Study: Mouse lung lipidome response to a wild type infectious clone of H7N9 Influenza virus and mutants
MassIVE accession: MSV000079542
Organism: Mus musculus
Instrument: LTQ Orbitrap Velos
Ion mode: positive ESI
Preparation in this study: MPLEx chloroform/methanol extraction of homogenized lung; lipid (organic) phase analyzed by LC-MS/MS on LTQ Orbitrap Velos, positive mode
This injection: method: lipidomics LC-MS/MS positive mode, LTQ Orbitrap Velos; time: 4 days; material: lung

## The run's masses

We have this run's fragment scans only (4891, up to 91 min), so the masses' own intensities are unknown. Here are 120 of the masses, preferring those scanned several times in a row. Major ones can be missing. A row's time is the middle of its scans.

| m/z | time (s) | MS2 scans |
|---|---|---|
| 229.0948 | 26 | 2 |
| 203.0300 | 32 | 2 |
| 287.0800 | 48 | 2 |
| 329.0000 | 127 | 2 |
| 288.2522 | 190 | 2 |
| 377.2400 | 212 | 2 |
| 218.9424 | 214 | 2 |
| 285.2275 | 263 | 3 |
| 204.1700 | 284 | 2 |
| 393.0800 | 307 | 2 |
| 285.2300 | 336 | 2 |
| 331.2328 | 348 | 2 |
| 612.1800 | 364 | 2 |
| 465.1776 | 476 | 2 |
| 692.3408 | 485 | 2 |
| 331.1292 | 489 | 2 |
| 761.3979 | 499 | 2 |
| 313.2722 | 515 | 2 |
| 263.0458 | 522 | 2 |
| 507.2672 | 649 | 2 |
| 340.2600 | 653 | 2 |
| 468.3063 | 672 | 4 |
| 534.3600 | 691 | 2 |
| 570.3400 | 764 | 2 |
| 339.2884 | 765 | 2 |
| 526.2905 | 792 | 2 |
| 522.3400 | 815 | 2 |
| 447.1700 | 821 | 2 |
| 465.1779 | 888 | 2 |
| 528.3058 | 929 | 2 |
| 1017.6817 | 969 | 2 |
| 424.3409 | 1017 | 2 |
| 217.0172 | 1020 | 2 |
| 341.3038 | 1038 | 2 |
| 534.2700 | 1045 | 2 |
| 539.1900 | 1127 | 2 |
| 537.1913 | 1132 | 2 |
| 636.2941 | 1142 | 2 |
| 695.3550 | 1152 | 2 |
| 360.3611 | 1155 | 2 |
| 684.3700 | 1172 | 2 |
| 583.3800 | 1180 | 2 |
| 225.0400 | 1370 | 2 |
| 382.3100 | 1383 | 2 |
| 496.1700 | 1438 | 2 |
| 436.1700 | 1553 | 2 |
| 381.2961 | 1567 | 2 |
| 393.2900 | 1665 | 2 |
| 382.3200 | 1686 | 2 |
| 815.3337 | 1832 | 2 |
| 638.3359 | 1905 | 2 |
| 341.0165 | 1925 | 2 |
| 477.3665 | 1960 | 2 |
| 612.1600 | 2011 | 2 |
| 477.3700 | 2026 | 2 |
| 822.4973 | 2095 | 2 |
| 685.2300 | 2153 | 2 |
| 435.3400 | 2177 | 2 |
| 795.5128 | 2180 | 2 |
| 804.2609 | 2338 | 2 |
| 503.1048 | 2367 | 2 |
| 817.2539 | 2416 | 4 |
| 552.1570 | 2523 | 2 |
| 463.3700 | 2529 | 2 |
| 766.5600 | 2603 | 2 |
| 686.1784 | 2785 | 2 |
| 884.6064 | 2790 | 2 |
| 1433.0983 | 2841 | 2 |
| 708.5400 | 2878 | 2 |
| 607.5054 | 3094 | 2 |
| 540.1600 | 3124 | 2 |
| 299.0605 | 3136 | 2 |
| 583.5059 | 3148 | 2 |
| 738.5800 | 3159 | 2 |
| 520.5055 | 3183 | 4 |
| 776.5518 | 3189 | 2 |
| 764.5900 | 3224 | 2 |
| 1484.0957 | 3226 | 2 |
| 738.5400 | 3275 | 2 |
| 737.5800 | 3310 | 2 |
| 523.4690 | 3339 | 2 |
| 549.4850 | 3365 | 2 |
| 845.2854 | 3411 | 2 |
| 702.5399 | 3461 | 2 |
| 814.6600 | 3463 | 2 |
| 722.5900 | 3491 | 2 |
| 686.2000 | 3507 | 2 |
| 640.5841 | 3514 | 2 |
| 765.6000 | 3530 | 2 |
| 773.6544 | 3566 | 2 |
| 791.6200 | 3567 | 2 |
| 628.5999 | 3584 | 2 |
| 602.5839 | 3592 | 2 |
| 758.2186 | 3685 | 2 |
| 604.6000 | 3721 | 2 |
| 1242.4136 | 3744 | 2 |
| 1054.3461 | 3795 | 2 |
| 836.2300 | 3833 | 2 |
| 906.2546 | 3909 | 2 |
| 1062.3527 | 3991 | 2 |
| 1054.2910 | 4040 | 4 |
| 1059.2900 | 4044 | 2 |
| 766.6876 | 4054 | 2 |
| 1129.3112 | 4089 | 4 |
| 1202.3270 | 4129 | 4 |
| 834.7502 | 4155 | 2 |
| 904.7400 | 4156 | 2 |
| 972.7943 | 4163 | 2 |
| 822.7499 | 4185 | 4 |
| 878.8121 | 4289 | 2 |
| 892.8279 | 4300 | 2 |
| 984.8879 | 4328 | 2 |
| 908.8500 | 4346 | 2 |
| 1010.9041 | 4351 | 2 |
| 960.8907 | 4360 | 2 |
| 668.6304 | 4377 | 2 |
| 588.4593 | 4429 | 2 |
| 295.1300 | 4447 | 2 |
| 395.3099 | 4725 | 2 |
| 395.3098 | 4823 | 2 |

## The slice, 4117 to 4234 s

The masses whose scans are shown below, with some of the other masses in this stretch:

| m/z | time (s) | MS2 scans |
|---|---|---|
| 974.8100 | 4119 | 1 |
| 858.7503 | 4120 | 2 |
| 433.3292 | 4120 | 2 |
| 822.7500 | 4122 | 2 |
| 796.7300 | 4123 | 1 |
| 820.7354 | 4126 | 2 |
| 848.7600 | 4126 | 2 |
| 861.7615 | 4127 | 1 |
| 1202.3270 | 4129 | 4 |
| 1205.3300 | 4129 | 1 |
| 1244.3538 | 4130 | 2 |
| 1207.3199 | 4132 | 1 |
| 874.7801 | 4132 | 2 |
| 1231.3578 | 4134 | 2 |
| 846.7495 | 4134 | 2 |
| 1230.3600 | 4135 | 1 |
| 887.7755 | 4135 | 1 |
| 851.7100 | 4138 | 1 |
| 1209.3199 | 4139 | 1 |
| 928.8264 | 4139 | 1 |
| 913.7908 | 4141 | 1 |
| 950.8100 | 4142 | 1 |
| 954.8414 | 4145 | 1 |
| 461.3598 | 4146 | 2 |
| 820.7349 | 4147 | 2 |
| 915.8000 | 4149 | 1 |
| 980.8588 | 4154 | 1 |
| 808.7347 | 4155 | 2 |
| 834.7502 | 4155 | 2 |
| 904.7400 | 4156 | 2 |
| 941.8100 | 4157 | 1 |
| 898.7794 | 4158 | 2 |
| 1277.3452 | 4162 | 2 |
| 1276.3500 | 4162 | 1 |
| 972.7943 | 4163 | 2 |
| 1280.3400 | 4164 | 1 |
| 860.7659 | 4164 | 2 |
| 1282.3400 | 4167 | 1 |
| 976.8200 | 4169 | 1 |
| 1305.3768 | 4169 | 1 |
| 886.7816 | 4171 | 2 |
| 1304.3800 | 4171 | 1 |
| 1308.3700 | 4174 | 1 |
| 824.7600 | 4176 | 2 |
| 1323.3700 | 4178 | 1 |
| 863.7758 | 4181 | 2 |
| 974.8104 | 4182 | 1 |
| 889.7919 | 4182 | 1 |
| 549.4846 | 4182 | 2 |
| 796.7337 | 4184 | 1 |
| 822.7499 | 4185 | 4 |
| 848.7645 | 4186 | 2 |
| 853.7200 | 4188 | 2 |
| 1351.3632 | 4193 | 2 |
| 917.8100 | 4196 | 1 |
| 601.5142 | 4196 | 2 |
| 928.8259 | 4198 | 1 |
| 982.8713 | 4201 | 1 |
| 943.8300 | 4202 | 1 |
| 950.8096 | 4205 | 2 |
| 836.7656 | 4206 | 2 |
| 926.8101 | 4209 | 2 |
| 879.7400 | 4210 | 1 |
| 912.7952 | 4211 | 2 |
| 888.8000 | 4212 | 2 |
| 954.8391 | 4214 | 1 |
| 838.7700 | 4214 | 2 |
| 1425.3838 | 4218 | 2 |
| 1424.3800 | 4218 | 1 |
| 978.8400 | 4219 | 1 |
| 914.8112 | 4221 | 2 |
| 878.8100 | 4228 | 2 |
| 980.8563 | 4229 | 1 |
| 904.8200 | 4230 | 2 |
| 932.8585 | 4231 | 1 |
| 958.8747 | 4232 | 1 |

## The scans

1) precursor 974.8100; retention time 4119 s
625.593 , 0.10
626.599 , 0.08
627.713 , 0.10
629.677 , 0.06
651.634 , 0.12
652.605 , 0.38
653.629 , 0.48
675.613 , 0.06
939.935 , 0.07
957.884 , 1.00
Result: Ion formula probably C63H108NO6+.

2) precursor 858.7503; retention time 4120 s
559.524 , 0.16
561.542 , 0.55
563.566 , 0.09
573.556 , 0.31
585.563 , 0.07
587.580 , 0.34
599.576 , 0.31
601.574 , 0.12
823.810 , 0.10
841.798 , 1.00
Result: The ion is C54H100NO6+. A better scan would help confirm this.

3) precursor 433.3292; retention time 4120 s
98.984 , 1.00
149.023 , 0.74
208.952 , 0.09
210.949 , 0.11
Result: Ion formula probably C27H45O4+. Some main peaks are unassigned, so the spectrum may be mixed.

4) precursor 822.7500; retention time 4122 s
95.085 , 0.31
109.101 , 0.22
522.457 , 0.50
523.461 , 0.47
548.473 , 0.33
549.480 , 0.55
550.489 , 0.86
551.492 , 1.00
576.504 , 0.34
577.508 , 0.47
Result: The ion is C51H100NO6+.

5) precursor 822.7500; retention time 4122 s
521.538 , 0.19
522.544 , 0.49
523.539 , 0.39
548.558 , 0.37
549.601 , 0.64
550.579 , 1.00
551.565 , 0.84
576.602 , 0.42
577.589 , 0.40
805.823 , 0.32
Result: Ion formula probably C51H100NO6+.

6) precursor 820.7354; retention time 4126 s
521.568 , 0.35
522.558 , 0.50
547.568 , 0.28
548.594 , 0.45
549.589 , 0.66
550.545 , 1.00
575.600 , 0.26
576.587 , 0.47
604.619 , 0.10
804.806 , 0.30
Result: The ion is C51H98NO6+. A better scan would help confirm this.

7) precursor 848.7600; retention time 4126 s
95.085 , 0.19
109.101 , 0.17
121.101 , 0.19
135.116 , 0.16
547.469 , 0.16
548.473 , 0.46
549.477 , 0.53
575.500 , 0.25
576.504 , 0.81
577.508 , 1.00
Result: Ion formula probably C53H100NO6+. The selected precursor is its M+2 isotope peak.

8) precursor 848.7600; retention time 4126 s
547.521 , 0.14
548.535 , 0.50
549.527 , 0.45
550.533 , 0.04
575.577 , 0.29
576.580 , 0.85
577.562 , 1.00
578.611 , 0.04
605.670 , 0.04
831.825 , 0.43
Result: Ion formula probably C53H100NO6+. The selected precursor is its M+2 isotope peak.

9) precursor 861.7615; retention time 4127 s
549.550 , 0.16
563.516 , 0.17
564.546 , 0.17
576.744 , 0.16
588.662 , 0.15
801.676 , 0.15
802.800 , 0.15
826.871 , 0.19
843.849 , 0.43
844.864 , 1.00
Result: The ion is C53H101N2O6+. This ion alone may not settle the call.

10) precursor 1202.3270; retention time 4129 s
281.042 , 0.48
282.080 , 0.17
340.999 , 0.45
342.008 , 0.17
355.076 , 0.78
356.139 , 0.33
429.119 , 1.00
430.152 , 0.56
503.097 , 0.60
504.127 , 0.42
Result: Reads as siloxane background ion. A better scan would help confirm this.

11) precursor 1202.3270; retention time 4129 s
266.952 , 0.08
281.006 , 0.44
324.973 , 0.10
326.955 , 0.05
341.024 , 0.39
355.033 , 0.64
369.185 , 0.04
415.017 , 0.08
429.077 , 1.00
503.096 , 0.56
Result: Reads as siloxane background ion. A better scan would help confirm this.

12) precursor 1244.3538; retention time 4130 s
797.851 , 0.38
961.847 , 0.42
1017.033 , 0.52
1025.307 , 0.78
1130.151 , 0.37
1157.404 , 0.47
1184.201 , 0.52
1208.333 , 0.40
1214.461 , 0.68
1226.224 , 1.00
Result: Neutral losses: 2 H2O to 1208.333. No confident formula. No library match.

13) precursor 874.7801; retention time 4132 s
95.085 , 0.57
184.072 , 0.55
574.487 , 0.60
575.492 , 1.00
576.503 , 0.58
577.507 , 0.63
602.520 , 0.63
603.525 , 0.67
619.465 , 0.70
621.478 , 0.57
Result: Fragments with one fitting formula: 95.085 C7H11+. No confident formula. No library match.

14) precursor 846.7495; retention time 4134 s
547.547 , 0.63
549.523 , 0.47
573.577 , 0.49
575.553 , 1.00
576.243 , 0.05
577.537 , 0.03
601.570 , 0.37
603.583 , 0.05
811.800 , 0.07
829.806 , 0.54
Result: Ion formula probably C53H100NO6+. A better scan would help confirm this.

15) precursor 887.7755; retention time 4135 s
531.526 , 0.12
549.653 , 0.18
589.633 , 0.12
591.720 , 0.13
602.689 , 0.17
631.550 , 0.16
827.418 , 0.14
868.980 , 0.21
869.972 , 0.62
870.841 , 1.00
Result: The ion is C55H103N2O6+. This ion alone may not settle the call.

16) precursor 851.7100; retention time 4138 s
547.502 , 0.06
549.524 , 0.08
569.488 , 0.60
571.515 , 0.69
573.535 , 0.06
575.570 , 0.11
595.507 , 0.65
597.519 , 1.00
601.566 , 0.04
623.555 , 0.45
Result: Ion C53H96NaO6+, likely [M+Na]+ of C53H96O6; structure open. Class: Glycerolipids. A better scan would help confirm this.
Peak assignments:
549.524 C36H69O3+
569.488 C36H66NaO3+
575.570 C37H76NaO2+
595.507 C40H67O3+
597.519 C38H70NaO3+
623.555 C37H76NaO5+

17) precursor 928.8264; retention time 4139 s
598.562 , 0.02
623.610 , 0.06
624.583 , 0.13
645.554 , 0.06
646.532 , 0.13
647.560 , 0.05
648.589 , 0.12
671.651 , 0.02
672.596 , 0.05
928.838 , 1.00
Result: Ion formula probably C59H110NO6+.
Peak assignments:
623.610 C44H79O+
624.583 C43H76O2+•
647.560 C41H75O5+
648.589 C41H78NO4+
671.651 C42H87O5+
928.838 C59H110NO6+ precursor

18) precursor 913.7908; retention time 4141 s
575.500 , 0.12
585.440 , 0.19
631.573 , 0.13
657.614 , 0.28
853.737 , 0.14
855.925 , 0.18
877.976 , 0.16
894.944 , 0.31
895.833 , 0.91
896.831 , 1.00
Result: Ion formula probably C57H105N2O6+. This ion alone may not settle the call.

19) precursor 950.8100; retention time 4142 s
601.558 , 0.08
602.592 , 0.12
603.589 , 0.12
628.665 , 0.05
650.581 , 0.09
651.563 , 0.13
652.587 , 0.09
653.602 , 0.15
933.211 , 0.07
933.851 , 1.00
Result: Ion formula probably C59H109NNaO6+. This ion alone may not settle the call. Some main peaks are unassigned, so the spectrum may be mixed.

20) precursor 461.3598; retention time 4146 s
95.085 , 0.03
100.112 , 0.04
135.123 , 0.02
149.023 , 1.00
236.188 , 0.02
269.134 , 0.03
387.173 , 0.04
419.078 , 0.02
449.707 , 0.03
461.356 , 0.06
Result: Ion C29H49O4+, likely [M+H]+ of C29H48O4; structure open. Class: Benzene and substituted derivatives.
Ranked candidates for C29H48O4 [M+H]+:
1-O-decyl 2-O-undecyl benzene-1,2-dicarboxylate, CCCCCCCCCCCOC(=O)c1ccccc1C(=O)OCCCCCCCCCC, p=16%
2-henicosoxycarbonylbenzoic acid, CCCCCCCCCCCCCCCCCCCCCOC(=O)c1ccccc1C(=O)O, p=10%
2-O-heptan-2-yl 1-O-tetradecyl benzene-1,2-dicarboxylate, CCCCCCCCCCCCCCOC(=O)c1ccccc1C(=O)OC(C)CCCCC, p=3%
not listed, p=71%
Peak assignments:
149.023 C8H5O3+
461.356 C29H49O4+ precursor

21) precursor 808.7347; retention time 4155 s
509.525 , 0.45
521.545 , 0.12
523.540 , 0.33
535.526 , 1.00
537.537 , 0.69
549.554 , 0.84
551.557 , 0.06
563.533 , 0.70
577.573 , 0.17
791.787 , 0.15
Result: Ion formula probably C50H98NO6+. A better scan would help confirm this.

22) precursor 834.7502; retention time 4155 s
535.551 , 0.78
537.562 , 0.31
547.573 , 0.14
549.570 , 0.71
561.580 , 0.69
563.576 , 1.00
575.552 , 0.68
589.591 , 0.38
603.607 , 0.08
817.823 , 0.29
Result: Ion formula probably C52H100NO6+.

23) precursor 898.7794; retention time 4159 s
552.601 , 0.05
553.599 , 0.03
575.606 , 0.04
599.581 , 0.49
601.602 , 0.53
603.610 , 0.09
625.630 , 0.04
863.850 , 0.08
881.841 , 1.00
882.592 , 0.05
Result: Ion formula probably C57H104NO6+. A better scan would help confirm this.

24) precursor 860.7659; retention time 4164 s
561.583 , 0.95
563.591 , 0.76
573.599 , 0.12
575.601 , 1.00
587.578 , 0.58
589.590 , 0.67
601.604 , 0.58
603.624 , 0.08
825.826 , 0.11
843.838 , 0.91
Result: Ion formula probably C54H102NO6+. A better scan would help confirm this.

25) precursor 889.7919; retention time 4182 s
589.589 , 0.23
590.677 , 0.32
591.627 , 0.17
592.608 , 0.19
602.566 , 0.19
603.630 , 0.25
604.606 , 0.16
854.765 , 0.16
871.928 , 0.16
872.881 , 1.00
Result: Ion formula probably C55H105N2O6+. This ion alone may not settle the call.

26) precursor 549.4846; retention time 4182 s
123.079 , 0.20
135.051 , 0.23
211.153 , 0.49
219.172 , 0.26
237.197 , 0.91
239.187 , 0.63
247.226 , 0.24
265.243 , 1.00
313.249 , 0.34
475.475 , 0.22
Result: The ion is C35H65O4+. A better scan would help confirm this. Some main peaks are unassigned, so the spectrum may be mixed.

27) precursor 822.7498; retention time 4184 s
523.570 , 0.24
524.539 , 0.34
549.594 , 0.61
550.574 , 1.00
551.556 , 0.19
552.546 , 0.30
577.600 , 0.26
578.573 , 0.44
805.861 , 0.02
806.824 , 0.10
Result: Ion formula probably C51H100NO6+. A better scan would help confirm this.

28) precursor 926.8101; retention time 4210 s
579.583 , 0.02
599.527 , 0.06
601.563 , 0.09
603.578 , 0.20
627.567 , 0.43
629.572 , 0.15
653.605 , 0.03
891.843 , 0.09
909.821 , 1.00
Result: The ion is C59H108NO6+. A better scan would help confirm this.

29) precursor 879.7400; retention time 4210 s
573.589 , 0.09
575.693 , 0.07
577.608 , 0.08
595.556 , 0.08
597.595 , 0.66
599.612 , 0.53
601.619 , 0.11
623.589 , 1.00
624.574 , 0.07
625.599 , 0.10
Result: Ion formula probably C57H99O6+. A better scan would help confirm this.

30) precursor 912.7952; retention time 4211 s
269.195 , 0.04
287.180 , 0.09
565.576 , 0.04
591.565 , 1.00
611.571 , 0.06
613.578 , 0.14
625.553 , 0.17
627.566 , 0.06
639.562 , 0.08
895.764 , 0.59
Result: Ion formula probably C58H106NO6+. Some main peaks are unassigned, so the spectrum may be mixed.

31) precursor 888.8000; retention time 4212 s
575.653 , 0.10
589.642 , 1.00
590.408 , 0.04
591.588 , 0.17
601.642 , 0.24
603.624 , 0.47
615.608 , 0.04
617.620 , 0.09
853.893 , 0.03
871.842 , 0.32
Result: Ion formula probably C56H106NO6+.

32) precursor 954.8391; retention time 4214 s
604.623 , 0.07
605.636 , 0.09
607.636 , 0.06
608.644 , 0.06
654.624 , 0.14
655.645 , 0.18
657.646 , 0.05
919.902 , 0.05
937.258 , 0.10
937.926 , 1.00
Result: Ion formula probably C61H112NO6+. A better scan would help confirm this. Some main peaks are unassigned, so the spectrum may be mixed.

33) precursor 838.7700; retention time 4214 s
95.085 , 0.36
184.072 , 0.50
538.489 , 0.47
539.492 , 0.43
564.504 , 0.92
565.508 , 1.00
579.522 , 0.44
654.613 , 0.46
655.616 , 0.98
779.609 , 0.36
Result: Fragments with one fitting formula: 95.085 C7H11+. No confident formula. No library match.

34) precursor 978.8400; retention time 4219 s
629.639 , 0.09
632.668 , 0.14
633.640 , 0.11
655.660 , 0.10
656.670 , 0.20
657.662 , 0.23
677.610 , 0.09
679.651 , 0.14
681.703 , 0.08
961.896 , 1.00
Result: Ion formula probably C61H113NNaO6+. This ion alone may not settle the call. Some main peaks are unassigned, so the spectrum may be mixed.

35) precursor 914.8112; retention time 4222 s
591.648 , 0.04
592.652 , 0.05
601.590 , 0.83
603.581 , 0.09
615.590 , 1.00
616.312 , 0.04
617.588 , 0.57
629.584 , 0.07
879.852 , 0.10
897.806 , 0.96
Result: Ion formula probably C58H108NO6+.
Peak assignments:
601.590 C41H77O2+
615.590 C38H79O5+
629.584 C42H77O3+

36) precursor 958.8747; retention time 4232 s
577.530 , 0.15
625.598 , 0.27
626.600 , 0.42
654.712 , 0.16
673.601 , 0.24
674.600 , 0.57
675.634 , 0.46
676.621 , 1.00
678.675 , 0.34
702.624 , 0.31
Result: The ion is C61H116NO6+.
Peak assignments:
626.600 C43H78O2+•
673.601 C43H79NO4+•
676.621 C43H82NO4+
678.675 C44H88NO3+

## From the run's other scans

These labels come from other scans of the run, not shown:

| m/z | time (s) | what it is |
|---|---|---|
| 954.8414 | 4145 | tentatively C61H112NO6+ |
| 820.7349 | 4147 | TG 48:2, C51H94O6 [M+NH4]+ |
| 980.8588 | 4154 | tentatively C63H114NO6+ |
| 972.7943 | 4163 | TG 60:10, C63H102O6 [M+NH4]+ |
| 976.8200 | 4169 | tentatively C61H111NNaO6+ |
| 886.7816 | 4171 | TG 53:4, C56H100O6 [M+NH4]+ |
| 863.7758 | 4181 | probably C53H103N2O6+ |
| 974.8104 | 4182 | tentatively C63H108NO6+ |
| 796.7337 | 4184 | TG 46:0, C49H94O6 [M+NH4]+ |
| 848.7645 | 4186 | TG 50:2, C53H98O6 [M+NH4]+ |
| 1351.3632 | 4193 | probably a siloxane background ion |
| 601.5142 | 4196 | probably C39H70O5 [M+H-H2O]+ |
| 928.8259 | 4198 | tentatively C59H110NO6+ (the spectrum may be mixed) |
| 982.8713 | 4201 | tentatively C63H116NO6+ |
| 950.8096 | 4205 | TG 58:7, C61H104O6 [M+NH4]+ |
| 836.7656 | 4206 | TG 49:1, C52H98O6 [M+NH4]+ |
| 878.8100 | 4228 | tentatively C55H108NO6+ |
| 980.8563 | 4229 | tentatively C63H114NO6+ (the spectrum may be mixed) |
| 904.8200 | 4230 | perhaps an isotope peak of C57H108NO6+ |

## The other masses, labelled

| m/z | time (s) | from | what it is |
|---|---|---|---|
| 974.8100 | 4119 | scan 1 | tentatively C63H108NO6+ |
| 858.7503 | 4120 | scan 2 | probably C54H100NO6+ |
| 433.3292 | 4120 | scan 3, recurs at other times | tentatively C27H45O4+ (the spectrum may be mixed) (perhaps background, or a peak's tail) |
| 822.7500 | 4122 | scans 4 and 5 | probably C51H100NO6+ |
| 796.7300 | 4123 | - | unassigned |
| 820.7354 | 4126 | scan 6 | probably C51H98NO6+ |
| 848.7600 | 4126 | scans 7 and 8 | perhaps an isotope peak of C53H100NO6+ |
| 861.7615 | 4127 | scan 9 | probably C53H101N2O6+ |
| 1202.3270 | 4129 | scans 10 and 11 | probably a siloxane background ion |
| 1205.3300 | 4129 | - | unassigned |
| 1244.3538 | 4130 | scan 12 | unassigned |
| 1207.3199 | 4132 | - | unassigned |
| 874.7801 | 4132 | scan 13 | unassigned |
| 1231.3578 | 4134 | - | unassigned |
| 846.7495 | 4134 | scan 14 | tentatively C53H100NO6+ |
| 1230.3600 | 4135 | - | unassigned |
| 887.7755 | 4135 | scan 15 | probably C55H103N2O6+ |
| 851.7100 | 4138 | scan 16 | probably C53H96O6 [M+Na]+ |
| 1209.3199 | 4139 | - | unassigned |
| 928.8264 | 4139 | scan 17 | tentatively C59H110NO6+ |
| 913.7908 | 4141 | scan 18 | tentatively C57H105N2O6+ |
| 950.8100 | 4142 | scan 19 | tentatively C59H109NNaO6+ (the spectrum may be mixed) |
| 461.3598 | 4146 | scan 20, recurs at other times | probably C29H48O4 [M+H]+ (perhaps background, or a peak's tail) |
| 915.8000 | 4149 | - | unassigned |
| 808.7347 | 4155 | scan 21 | tentatively C50H98NO6+ |
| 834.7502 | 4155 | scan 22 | tentatively C52H100NO6+ |
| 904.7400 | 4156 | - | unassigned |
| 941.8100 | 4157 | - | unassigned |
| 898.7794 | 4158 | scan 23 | tentatively C57H104NO6+ |
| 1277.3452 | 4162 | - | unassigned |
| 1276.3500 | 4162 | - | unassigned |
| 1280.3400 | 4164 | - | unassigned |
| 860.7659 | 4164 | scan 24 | tentatively C54H102NO6+ |
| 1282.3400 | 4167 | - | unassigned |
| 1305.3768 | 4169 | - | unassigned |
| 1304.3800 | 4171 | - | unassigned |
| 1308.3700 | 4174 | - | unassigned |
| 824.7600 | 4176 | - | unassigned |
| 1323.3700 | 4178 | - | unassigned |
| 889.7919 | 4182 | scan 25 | tentatively C55H105N2O6+ |
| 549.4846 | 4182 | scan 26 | probably C35H65O4+ (the spectrum may be mixed) |
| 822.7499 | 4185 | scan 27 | tentatively C51H100NO6+ |
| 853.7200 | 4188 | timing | probably [M+Na]+ of the molecule that gives 848.7645 (TG 50:2) |
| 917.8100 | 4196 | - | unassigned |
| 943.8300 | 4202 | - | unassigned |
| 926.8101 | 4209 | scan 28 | probably C59H108NO6+ |
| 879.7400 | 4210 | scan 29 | tentatively C57H99O6+ |
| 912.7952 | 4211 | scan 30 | tentatively C58H106NO6+ (the spectrum may be mixed) |
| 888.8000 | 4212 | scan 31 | tentatively C56H106NO6+ |
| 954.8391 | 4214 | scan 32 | tentatively C61H112NO6+ (the spectrum may be mixed) |
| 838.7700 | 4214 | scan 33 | unassigned |
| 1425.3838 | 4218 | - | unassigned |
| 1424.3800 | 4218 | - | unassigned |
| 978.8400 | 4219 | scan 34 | tentatively C61H113NNaO6+ (the spectrum may be mixed) |
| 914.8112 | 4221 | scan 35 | tentatively C58H108NO6+ |
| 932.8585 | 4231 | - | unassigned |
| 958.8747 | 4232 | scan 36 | C61H116NO6+ |

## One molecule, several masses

- At 4186 s, 2 masses probably come from one molecule, TG 50:2 (C53H98O6): 848.7645 [M+NH4]+ and 853.7200 [M+Na]+.